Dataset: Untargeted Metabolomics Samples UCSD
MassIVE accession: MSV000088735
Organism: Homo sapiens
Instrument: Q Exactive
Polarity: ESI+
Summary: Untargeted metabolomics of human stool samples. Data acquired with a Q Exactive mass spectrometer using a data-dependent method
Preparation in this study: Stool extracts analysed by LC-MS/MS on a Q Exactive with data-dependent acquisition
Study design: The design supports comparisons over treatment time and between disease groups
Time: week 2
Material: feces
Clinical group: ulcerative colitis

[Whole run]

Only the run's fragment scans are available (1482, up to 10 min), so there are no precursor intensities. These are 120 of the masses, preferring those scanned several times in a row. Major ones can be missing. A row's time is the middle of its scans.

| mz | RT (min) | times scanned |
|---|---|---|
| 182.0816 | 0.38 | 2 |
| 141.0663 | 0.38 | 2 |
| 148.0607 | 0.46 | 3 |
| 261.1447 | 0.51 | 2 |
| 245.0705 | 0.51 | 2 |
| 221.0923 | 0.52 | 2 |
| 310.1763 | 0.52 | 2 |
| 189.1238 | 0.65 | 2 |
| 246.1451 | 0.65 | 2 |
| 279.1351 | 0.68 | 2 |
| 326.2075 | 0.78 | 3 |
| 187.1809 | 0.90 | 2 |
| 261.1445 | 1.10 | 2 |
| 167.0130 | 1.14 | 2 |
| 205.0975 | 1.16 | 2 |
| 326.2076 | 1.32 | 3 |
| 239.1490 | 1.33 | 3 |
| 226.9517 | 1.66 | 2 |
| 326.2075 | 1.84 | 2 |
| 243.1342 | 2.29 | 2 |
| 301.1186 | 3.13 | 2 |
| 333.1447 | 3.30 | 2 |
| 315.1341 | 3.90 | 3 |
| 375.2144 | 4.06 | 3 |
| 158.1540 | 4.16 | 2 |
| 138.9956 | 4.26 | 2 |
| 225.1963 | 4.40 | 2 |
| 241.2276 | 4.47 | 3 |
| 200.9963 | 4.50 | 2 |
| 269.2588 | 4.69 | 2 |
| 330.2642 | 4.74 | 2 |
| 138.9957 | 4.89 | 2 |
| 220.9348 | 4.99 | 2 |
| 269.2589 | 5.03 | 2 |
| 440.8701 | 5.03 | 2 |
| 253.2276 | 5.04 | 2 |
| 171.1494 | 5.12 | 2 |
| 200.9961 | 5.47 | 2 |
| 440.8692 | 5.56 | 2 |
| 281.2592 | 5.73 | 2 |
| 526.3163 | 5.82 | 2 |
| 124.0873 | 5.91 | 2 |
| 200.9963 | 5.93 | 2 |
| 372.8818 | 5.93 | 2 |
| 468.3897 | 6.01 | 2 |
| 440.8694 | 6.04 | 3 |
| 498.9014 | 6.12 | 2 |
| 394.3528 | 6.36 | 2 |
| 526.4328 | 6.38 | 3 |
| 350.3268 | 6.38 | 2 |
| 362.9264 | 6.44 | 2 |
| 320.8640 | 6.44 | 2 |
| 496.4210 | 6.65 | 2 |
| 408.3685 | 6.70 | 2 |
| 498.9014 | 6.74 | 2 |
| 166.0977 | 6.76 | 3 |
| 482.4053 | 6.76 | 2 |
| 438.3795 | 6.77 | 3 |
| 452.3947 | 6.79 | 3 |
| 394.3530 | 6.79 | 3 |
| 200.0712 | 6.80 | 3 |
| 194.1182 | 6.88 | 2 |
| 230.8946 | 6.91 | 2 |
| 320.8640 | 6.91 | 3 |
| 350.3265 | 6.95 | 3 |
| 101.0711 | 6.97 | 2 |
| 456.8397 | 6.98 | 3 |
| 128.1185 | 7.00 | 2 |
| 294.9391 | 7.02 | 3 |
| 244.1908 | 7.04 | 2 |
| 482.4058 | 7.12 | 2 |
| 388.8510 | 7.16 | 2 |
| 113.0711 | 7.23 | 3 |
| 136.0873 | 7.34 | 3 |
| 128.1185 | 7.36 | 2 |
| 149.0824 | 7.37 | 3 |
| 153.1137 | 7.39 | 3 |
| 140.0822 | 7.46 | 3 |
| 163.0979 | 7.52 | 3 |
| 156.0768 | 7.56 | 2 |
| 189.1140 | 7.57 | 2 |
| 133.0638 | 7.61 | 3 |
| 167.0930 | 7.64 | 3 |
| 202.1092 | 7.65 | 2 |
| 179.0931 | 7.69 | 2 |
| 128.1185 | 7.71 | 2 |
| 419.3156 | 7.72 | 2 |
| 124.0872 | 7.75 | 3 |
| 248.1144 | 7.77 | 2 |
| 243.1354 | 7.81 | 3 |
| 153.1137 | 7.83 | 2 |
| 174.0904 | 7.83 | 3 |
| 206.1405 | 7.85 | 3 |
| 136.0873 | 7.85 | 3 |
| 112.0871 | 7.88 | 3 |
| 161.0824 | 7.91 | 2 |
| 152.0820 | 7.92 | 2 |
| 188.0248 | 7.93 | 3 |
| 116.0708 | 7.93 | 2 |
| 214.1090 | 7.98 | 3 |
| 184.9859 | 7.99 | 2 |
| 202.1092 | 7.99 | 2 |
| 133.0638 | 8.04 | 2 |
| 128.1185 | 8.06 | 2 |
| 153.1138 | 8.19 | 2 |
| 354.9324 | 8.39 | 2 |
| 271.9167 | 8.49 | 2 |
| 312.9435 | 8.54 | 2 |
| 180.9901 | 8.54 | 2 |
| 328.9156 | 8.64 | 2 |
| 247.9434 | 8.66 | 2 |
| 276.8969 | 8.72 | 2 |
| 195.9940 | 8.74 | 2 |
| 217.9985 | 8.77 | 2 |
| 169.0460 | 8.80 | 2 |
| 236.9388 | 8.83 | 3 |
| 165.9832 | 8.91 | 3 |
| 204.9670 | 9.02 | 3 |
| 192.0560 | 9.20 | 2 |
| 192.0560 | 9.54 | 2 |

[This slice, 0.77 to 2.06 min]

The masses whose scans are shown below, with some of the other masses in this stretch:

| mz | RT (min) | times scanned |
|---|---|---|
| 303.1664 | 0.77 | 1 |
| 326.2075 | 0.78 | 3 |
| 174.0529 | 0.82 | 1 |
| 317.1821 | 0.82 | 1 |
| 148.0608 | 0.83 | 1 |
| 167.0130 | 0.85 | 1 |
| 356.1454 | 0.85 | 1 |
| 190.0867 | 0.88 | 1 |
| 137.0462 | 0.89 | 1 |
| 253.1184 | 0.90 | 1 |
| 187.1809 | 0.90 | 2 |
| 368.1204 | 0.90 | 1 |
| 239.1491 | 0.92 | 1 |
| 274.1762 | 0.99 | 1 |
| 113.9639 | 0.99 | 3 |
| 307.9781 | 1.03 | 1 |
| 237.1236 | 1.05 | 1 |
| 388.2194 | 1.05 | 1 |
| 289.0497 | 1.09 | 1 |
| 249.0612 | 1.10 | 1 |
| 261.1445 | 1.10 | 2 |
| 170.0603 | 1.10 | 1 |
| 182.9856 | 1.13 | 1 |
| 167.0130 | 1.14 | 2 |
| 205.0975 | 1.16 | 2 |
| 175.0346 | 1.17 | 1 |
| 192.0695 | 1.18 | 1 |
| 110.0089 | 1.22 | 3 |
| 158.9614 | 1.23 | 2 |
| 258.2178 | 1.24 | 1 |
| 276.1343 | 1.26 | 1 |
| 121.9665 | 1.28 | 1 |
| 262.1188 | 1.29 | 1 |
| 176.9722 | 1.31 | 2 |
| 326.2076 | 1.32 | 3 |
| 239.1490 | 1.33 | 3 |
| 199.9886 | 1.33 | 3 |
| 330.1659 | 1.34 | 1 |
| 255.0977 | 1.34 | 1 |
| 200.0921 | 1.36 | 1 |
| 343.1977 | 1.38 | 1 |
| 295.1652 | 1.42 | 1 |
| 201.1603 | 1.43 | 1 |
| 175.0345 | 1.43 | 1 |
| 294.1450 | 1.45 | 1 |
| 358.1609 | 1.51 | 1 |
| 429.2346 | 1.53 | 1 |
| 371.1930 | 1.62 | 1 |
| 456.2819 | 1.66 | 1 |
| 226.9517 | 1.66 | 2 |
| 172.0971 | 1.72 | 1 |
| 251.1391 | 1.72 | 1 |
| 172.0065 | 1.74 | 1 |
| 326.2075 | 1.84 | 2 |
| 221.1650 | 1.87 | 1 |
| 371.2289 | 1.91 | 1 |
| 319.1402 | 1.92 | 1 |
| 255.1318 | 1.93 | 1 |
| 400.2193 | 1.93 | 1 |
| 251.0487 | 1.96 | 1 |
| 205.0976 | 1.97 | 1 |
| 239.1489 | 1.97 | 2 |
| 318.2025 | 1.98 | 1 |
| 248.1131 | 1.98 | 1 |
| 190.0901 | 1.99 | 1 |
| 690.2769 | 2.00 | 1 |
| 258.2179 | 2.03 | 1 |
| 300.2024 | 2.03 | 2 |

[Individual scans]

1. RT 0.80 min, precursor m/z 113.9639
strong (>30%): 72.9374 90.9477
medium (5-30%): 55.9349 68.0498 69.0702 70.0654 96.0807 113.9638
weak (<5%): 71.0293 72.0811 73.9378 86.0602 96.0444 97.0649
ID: Probably not a sample metabolite as such: iron adduct ion, FeC2H4NO+. Estimated probability 0.97.

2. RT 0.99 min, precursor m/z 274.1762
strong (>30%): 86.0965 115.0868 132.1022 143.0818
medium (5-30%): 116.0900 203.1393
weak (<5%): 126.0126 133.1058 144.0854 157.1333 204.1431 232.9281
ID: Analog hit: Ala-Ala-Ala | CC(N)C(=O)NC(C)C(=O)NC(C)C(=O)O | [M+H]+ | delta +42.0470 | +C3H6. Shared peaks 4, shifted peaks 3. Likely C12H23N3O4, observed as [M+H]+. The scaffold is a hypothesis.
Peak formulas, by exact mass:
115.0868: C5H11N2O+ (C7H13NO3 lost)
132.1022: C6H14NO2+ (C6H10N2O2 lost)
143.0818: C6H11N2O2+ (C6H13NO2 lost)
157.1333: C8H17N2O+ (C4H7NO3 lost)
203.1393: C9H19N2O3+ (C3H5NO lost)

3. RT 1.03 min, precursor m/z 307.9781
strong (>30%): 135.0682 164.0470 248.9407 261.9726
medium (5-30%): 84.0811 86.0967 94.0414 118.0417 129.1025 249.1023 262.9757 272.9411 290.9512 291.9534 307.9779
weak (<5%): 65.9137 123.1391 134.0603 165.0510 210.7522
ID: Likely metal adduct ion. Estimated probability 0.51.

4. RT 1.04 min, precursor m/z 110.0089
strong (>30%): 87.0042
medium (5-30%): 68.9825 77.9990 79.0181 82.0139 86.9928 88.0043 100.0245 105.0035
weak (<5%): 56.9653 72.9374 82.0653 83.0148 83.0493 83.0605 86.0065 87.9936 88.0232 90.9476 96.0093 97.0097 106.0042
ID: Probably not a sample metabolite as such: magnesium adduct ion, MgC3H4NO2+. Estimated probability 0.94.

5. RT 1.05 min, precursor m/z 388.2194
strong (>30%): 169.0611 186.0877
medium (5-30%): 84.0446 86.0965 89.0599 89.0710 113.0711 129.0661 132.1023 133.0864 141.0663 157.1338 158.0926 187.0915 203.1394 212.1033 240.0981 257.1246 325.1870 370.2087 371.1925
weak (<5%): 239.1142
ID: C16H30N5O6+; most likely C16H29N5O6 as [M+H]+. No structure assigned. Estimated probability 0.99.
Peak formulas, by exact mass:
84.0446: C4H6NO+
86.0965: C5H12N+
89.0599: C4H9O2+
89.0710: C3H9N2O+
113.0711: C5H9N2O+
129.0661: C5H9N2O2+
132.1023: C6H14NO2+
133.0864: C6H13O3+
141.0663: C6H9N2O2+
157.1338: C8H17N2O+
158.0926: C6H12N3O2+
169.0611: C7H9N2O3+
186.0877: C7H12N3O3+
203.1394: C9H19N2O3+ (C7H11N3O3 lost)
212.1033: C9H14N3O3+ (C7H16N2O3 lost)
239.1142: C10H15N4O3+ (C6H15NO3 lost)
240.0981: C10H14N3O4+ (C6H16N2O2 lost)
257.1246: C10H17N4O4+ (C6H13NO2 lost)
325.1870: C15H25N4O4+ (CH5NO2 lost)
370.2087: C16H28N5O5+ (H2O lost)
371.1925: C16H27N4O6+ (NH3 lost)

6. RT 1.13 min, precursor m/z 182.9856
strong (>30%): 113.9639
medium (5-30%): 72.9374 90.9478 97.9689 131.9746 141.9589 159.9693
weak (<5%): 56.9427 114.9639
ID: Likely inorganic or metal-containing ion. Estimated probability 0.80.

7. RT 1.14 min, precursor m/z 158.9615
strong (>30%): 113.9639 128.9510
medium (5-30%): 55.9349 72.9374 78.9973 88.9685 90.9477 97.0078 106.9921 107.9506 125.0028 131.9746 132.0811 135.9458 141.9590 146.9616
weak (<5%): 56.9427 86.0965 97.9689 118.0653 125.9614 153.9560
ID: Likely salt cluster ion. Estimated probability 0.80.

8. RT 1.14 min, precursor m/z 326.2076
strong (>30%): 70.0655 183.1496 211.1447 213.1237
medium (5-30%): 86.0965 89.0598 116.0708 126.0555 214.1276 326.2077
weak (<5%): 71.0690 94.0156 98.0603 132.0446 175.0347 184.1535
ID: [M+H]+ of C16H27N3O4; a weak lead is Ile-Pro-Pro, CCC(C)C(N)C(=O)N1CCCC1C(=O)N1CCCC1C(=O)O or something close to it. Estimated probability 0.56. Likely class: Polypeptides.
Peak formulas, by exact mass:
70.0655: C4H8N+
86.0965: C5H12N+
116.0708: C5H10NO2+
126.0555: C6H8NO2+
183.1496: C10H19N2O+ (C6H9NO3 lost)
211.1447: C11H19N2O2+ (C5H9NO2 lost)
213.1237: C10H17N2O3+ (C6H11NO lost)
326.2077: C16H28N3O4+ (precursor)

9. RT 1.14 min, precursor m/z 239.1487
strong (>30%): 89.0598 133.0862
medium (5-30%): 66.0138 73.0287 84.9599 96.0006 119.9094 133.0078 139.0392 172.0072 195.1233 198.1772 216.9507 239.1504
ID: [M+H]+ of C10H22O6; best candidate, uncertain: pentaethylene glycol, OCCOCCOCCOCCOCCO. Estimated probability 0.70.
Possible structures for C10H22O6 [M+H]+ (probability):
pentaethylene glycol, OCCOCCOCCOCCOCCO, p=0.70
something else, p=0.30
Peak formulas, by exact mass:
73.0287: C3H5O2+
89.0598: C4H9O2+ (C6H14O4 lost)
133.0862: C6H13O3+ (C4H10O3 lost)
195.1233: C8H19O5+ (C2H4O lost)
239.1504: C10H23O6+ (precursor)

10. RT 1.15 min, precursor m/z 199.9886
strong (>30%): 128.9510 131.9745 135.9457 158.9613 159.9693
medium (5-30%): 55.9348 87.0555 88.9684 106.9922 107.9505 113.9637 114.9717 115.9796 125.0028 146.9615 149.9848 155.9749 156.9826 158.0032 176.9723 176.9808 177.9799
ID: Likely inorganic or metal-containing ion. Estimated probability 0.80.

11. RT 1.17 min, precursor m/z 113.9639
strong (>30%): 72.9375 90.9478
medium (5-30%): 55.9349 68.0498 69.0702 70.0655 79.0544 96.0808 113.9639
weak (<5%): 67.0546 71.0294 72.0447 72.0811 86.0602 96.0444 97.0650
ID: Probably not a sample metabolite as such: iron adduct ion, FeC2H4NO+. Estimated probability 0.97.

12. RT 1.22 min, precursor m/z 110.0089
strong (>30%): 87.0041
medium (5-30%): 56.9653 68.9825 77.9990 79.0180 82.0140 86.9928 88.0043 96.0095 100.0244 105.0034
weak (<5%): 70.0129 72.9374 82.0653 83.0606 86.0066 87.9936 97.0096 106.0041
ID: Probably not a sample metabolite as such: magnesium adduct ion, MgC3H4NO2+. Estimated probability 0.94.

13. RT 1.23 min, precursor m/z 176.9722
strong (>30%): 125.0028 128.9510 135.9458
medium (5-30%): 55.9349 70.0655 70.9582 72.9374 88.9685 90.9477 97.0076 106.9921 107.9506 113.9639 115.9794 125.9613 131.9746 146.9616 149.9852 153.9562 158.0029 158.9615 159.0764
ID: Likely inorganic or metal-containing ion. Estimated probability 0.80.

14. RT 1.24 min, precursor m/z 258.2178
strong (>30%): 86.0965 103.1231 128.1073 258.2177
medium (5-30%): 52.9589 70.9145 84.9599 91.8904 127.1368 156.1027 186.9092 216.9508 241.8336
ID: C13H28N3O2+; most likely C13H27N3O2 as [M+H]+. No structure assigned. Estimated probability 0.96. Likely class: Carboxylic acids and derivatives.
Possible structures for C13H27N3O2 [M+H]+ (probability):
CC(=O)NC(CC(C)C)C(=O)NCCCCCN (in silico), p=0.10
CCC(C)C(NC(C)=O)C(=O)NCCCCCN (in silico), p=0.08
something else, p=0.82
Peak formulas, by exact mass:
86.0965: C5H12N+ (C8H16N2O2 lost)
103.1231: C5H15N2+ (C8H13NO2 lost)
128.1073: C7H14NO+ (C6H14N2O lost)
156.1027: C8H14NO2+ (C5H14N2 lost)
258.2177: C13H28N3O2+ (precursor)

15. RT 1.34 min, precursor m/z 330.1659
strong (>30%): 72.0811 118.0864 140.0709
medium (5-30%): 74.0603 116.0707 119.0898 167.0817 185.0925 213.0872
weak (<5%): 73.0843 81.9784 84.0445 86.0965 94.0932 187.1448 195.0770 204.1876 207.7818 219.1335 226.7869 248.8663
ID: Ion formula C14H24N3O6+; adduct and structure open. Estimated probability 0.93.
Peak formulas, by exact mass:
72.0811: C4H10N+
74.0603: C3H8NO+
84.0445: C4H6NO+
86.0965: C5H12N+
116.0707: C5H10NO2+
118.0864: C5H12NO2+
140.0709: C7H10NO2+ (C7H14N2O4 lost)
167.0817: C8H11N2O2+ (C6H13NO4 lost)
185.0925: C8H13N2O3+ (C6H11NO3 lost)
187.1448: C9H19N2O2+ (C5H5NO4 lost)
213.0872: C9H13N2O4+ (C5H11NO2 lost)
219.1335: C9H19N2O4+ (C5H5NO2 lost)

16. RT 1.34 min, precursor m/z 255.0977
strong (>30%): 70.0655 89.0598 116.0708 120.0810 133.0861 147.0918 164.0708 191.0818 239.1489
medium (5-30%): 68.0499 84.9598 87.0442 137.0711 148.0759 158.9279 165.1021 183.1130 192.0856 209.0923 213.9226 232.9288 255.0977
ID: Ion formula C11H15N2O5+; adduct and structure open. Estimated probability 0.99.
Peak formulas, by exact mass:
68.0499: C4H6N+ (C7H9NO5 lost)
70.0655: C4H8N+ (C7H7NO5 lost)
87.0442: C4H7O2+ (C7H8N2O3 lost)
89.0598: C4H9O2+ (C7H6N2O3 lost)
116.0708: C5H10NO2+ (C6H5NO3 lost)
120.0810: C8H10N+ (C3H5NO5 lost)
137.0711: C7H9N2O+ (C4H6O4 lost)
147.0918: C9H11N2+ (C2H4O5 lost)
148.0759: C9H10NO+ (C2H5NO4 lost)
164.0708: C9H10NO2+ (C2H5NO3 lost)
165.1021: C9H13N2O+ (C2H2O4 lost)
183.1130: C9H15N2O2+ (C2O3 lost)
191.0818: C10H11N2O2+ (CH2O2 + H2O lost)
209.0923: C10H13N2O3+ (CH2O2 lost)
255.0977: C11H15N2O5+ (precursor)

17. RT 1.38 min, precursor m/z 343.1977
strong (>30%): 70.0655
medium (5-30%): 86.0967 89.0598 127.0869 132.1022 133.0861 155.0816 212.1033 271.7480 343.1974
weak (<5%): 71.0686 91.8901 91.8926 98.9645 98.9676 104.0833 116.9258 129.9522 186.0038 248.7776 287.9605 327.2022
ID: C15H27N4O5+; most likely C15H26N4O5 as [M+H]+. No structure assigned. Estimated probability 0.97.
Peak formulas, by exact mass:
70.0655: C4H8N+
86.0967: C5H12N+
89.0598: C4H9O2+
127.0869: C6H11N2O+
132.1022: C6H14NO2+
133.0861: C6H13O3+
155.0816: C7H11N2O2+ (C8H16N2O3 lost)
212.1033: C9H14N3O3+ (C6H13NO2 lost)
343.1974: C15H27N4O5+ (precursor)

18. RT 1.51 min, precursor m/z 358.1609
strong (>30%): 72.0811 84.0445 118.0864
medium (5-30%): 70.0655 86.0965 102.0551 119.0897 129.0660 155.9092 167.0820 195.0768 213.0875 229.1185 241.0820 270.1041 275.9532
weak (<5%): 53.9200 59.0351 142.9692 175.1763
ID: Ion formula C15H24N3O7+; adduct and structure open. Estimated probability 1.00.
Peak formulas, by exact mass:
70.0655: C4H8N+
72.0811: C4H10N+
84.0445: C4H6NO+
86.0965: C5H12N+
102.0551: C4H8NO2+
118.0864: C5H12NO2+
129.0660: C5H9N2O2+
167.0820: C8H11N2O2+ (C7H13NO5 lost)
195.0768: C9H11N2O3+ (C6H13NO4 lost)
213.0875: C9H13N2O4+ (C6H11NO3 lost)
229.1185: C10H17N2O4+ (C5H7NO3 lost)
241.0820: C10H13N2O5+ (C5H11NO2 lost)

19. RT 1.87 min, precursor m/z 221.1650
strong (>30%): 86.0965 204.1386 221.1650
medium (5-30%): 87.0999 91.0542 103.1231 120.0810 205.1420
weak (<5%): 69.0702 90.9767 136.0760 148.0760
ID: C13H21N2O+; most likely C13H20N2O as [M+H]+. No structure assigned. Estimated probability 0.99.
Possible structures for C13H20N2O [M+H]+ (probability):
N-(5-aminopentyl)-2-phenylacetamide, NCCCCCNC(=O)Cc1ccccc1 (in silico), p=0.23
something else, p=0.77
Peak formulas, by exact mass:
86.0965: C5H12N+ (C8H9NO lost)
91.0542: C7H7+ (C6H14N2O lost)
103.1231: C5H15N2+ (C8H6O lost)
120.0810: C8H10N+ (C5H11NO lost)
204.1386: C13H18NO+ (NH3 lost)
221.1650: C13H21N2O+ (precursor)

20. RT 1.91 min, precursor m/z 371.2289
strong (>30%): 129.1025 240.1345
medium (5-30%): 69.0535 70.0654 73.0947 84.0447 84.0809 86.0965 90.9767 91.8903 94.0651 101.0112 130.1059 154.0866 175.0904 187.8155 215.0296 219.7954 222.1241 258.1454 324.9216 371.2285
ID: Ion formula C17H31N4O5+; adduct and structure open. Estimated probability 1.00.
Possible structures (probability):
Glu-Lys-Leu, CC(C)CC(NC(=O)C(CCCCN)NC(=O)C(N)CCC(=O)O)C(=O)O as [M+H-H2O]+, p=0.06
CC(C)CC(NC(=O)C(CCCCN)NC(=O)C1CCC(=O)N1)C(=O)O as [M+H]+ (in silico), p=0.04
Glu-Lys-Ile, CCC(C)C(NC(=O)C(CCCCN)NC(=O)C(N)CCC(=O)O)C(=O)O as [M+H-H2O]+, p=0.04
something else, p=0.86
Peak formulas, by exact mass:
70.0654: C4H8N+
84.0447: C4H6NO+
84.0809: C5H10N+
86.0965: C5H12N+
94.0651: C6H8N+
129.1025: C6H13N2O+
154.0866: C8H12NO2+
222.1241: C11H16N3O2+ (C6H15NO3 lost)
240.1345: C11H18N3O3+ (C6H13NO2 lost)
258.1454: C11H20N3O4+ (C6H11NO lost)
371.2285: C17H31N4O5+ (precursor)

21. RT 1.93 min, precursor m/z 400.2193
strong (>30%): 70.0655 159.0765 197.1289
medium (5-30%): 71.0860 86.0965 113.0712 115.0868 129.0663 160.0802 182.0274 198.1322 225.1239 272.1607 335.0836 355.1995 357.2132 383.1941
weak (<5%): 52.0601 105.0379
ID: C17H30N5O6+; most likely C17H29N5O6 as [M+H]+. No structure assigned. Estimated probability 0.93.
Possible structures for C17H29N5O6 [M+H]+ (probability):
CC(C)CC(NC(=O)C1CCC(=O)N1)C(=O)NC(CCCNC(N)=O)C(=O)O (in silico), p=0.15
CCC(C)C(NC(=O)C1CCC(=O)N1)C(=O)NC(CCCNC(N)=O)C(=O)O (in silico), p=0.06
something else, p=0.79
Peak formulas, by exact mass:
70.0655: C4H8N+
71.0860: C5H11+
86.0965: C5H12N+
113.0712: C5H9N2O+
115.0868: C5H11N2O+
129.0663: C5H9N2O2+
159.0765: C6H11N2O3+
197.1289: C10H17N2O2+
225.1239: C11H17N2O3+ (C6H13N3O3 lost)
272.1607: C12H22N3O4+ (C5H8N2O2 lost)
357.2132: C16H29N4O5+ (HNCO lost)
383.1941: C17H27N4O6+ (NH3 lost)

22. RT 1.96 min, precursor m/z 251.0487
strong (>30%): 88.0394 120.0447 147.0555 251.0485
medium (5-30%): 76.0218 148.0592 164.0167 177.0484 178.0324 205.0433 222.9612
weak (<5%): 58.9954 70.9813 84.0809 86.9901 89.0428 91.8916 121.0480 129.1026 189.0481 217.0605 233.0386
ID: C11H11N2O3S+; most likely C11H10N2O3S as [M+H]+. No structure assigned. Estimated probability 0.97.
Possible structures for C11H10N2O3S [M+H]+ (probability):
O=C(O)C1CSC2(N1)C(=O)Nc1ccccc12, p=0.26
O=C(O)C1CSC2Nc3ccccc3C(=O)N21 (in silico), p=0.09
something else, p=0.65
Peak formulas, by exact mass:
76.0218: C2H6NS+ (C9H5NO3 lost)
88.0394: C3H6NO2+ (C8H5NOS lost)
120.0447: C7H6NO+ (C4H5NO2S lost)
147.0555: C8H7N2O+ (C3H4O2S lost)
164.0167: C8H6NOS+ (C3H5NO2 lost)
177.0484: C9H9N2S+ (C2H2O3 lost)
178.0324: C9H8NOS+ (C2H3NO2 lost)
189.0481: C10H9N2S+ (CH2O3 lost)
205.0433: C10H9N2OS+ (CH2O2 lost)
217.0605: C11H9N2O3+ (H2S lost)
233.0386: C11H9N2O2S+ (H2O lost)
251.0485: C11H11N2O3S+ (precursor)

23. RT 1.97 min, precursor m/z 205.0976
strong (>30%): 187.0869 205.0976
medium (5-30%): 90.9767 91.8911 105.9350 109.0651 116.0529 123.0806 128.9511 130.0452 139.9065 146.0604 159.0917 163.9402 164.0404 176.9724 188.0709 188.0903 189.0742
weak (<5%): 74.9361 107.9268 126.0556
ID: Ion formula C11H13N2O2+; adduct and structure open. Estimated probability 0.97.
Peak formulas, by exact mass:
109.0651: C7H9O+ (C4H4N2O lost)
123.0806: C8H11O+ (C3H2N2O lost)
126.0556: C6H8NO2+ (C5H5N lost)
146.0604: C9H8NO+ (C2H5NO lost)
159.0917: C10H11N2+ (CH2O2 lost)
187.0869: C11H11N2O+ (H2O lost)
188.0709: C11H10NO2+ (NH3 lost)
205.0976: C11H13N2O2+ (precursor)

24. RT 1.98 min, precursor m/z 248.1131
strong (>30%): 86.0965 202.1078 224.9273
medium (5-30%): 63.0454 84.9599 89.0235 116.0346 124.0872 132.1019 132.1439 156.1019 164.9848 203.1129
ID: C10H18NO6+; most likely C10H17NO6 as [M+H]+. No structure assigned. Estimated probability 0.94.
Peak formulas, by exact mass:
86.0965: C5H12N+ (C5H6O6 lost)
89.0235: C3H5O3+ (C7H13NO3 lost)
116.0346: C4H6NO3+ (C6H12O3 lost)
132.1019: C6H14NO2+ (C4H4O4 lost)
156.1019: C8H14NO2+ (C2H4O4 lost)
202.1078: C9H16NO4+ (CH2O2 lost)

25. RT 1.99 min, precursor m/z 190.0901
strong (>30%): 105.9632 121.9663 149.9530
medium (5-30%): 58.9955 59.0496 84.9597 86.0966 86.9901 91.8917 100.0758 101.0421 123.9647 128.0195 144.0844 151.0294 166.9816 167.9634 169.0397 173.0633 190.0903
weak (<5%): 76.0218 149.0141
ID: Tentative composition C8H16NO2S+. This scan alone may not settle the call. Much of the strong signal is not assigned to this ion.

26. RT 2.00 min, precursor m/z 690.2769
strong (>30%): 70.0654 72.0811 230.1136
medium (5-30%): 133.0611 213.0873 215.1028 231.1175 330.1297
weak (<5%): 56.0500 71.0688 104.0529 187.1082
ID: Ion formula C27H44N7O12S+; adduct and structure open. Estimated probability 0.98.
Peak formulas, by exact mass:
70.0654: C4H8N+
72.0811: C4H10N+
133.0611: C4H9N2O3+
213.0873: C9H13N2O4+
215.1028: C9H15N2O4+
230.1136: C9H16N3O4+
330.1297: C13H20N3O7+

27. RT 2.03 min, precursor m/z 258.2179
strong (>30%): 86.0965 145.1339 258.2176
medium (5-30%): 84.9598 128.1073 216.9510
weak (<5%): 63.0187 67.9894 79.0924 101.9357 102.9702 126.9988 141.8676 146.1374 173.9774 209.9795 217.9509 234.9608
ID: C13H28N3O2+; most likely C13H27N3O2 as [M+H]+. No structure assigned. Estimated probability 0.94.
Possible structures for C13H27N3O2 [M+H]+ (probability):
CCC(C)C(N)C(=O)NCCCCCNC(C)=O (in silico), p=0.19
CC(=O)NCCCCCNC(=O)C(N)CC(C)C (in silico), p=0.03
something else, p=0.78
Peak formulas, by exact mass:
86.0965: C5H12N+ (C8H16N2O2 lost)
128.1073: C7H14NO+ (C6H14N2O lost)
145.1339: C7H17N2O+ (C6H11NO lost)
258.2176: C13H28N3O2+ (precursor)

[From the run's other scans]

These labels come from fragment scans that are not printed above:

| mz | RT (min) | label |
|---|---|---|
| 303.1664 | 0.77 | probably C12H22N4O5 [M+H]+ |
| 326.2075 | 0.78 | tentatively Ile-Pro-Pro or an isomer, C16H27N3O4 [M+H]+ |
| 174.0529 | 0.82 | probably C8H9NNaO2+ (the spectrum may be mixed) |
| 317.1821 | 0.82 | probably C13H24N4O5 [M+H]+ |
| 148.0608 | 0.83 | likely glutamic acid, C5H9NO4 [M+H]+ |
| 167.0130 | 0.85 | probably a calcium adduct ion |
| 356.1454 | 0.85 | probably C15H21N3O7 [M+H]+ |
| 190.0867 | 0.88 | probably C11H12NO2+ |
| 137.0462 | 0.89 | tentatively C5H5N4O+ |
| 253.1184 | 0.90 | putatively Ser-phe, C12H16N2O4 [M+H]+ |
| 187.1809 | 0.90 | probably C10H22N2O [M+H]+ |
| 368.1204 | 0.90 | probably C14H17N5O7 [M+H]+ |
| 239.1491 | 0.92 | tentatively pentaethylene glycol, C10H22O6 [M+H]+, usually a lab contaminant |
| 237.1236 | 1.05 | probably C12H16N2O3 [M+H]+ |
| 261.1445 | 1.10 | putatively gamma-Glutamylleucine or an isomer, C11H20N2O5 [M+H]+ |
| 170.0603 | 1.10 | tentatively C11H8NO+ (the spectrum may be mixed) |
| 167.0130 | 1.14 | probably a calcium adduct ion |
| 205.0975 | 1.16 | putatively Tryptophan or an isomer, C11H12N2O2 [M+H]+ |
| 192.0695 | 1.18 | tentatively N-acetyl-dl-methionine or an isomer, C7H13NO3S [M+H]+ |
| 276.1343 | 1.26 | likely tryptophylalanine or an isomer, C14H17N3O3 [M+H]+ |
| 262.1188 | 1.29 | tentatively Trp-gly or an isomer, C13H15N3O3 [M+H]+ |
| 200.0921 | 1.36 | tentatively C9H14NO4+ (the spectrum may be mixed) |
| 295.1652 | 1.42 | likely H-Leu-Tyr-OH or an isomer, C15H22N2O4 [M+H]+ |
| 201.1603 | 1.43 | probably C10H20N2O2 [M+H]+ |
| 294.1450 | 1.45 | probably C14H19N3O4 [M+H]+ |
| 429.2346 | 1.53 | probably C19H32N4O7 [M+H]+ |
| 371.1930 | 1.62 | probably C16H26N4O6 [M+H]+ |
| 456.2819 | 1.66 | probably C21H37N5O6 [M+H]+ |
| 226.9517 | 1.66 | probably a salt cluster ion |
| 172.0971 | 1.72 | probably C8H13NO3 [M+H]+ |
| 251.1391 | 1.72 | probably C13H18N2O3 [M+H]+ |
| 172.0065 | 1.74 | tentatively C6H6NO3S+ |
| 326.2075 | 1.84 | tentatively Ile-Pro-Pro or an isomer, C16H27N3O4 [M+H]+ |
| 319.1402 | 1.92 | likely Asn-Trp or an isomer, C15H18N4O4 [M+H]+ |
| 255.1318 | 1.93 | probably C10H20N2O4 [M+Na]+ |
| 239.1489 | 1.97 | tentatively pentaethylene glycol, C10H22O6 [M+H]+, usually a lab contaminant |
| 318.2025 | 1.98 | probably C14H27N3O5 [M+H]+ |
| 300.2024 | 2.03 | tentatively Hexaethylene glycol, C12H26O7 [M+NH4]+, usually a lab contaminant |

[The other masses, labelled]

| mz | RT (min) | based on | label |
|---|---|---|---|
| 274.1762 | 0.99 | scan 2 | probably C12H23N3O4 [M+H]+ |
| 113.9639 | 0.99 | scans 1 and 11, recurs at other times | probably an iron adduct ion (perhaps background, or a peak's tail) |
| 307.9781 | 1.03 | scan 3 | probably a metal adduct ion |
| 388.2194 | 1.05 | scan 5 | probably C16H29N5O6 [M+H]+ |
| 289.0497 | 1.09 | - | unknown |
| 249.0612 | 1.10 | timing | probably [M+2Na-H]+ of the molecule that gives 205.0975 (putatively Tryptophan or an isomer) |
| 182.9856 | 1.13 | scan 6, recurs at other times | probably an inorganic or metal-containing ion (perhaps background, or a peak's tail) |
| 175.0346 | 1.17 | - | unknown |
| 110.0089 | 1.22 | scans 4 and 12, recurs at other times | probably a magnesium adduct ion (perhaps background, or a peak's tail) |
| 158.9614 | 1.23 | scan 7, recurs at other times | probably a salt cluster ion (perhaps background, or a peak's tail) |
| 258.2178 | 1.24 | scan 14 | probably C13H27N3O2 [M+H]+ |
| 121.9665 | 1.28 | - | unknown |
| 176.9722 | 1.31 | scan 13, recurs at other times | probably an inorganic or metal-containing ion (perhaps background, or a peak's tail) |
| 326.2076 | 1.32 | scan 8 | tentatively Ile-Pro-Pro or an isomer, C16H27N3O4 [M+H]+ |
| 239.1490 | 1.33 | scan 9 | tentatively pentaethylene glycol, C10H22O6 [M+H]+, usually a lab contaminant |
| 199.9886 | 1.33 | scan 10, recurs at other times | probably an inorganic or metal-containing ion (perhaps background, or a peak's tail) |
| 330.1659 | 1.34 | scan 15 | C14H24N3O6+ |
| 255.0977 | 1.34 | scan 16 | C11H15N2O5+ |
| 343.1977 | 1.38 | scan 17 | probably C15H26N4O5 [M+H]+ |
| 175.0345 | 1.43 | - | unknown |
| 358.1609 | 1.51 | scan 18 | C15H24N3O7+ |
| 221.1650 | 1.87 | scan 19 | probably C13H20N2O [M+H]+ |
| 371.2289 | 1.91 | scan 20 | C17H31N4O5+ |
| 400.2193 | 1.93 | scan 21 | probably C17H29N5O6 [M+H]+ |
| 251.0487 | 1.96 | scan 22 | probably C11H10N2O3S [M+H]+ |
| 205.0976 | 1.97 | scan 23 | C11H13N2O2+ |
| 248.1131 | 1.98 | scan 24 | probably C10H17NO6 [M+H]+ |
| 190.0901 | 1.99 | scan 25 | tentatively C8H16NO2S+ (the spectrum may be mixed) |
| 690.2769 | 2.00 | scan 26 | C27H44N7O12S+ |
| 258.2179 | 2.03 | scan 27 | probably C13H27N3O2 [M+H]+ |

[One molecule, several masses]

- At 1.16 min, 2 masses probably come from one molecule, putatively Tryptophan or an isomer (C11H12N2O2): 205.0975 [M+H]+ and 249.0612 [M+2Na-H]+.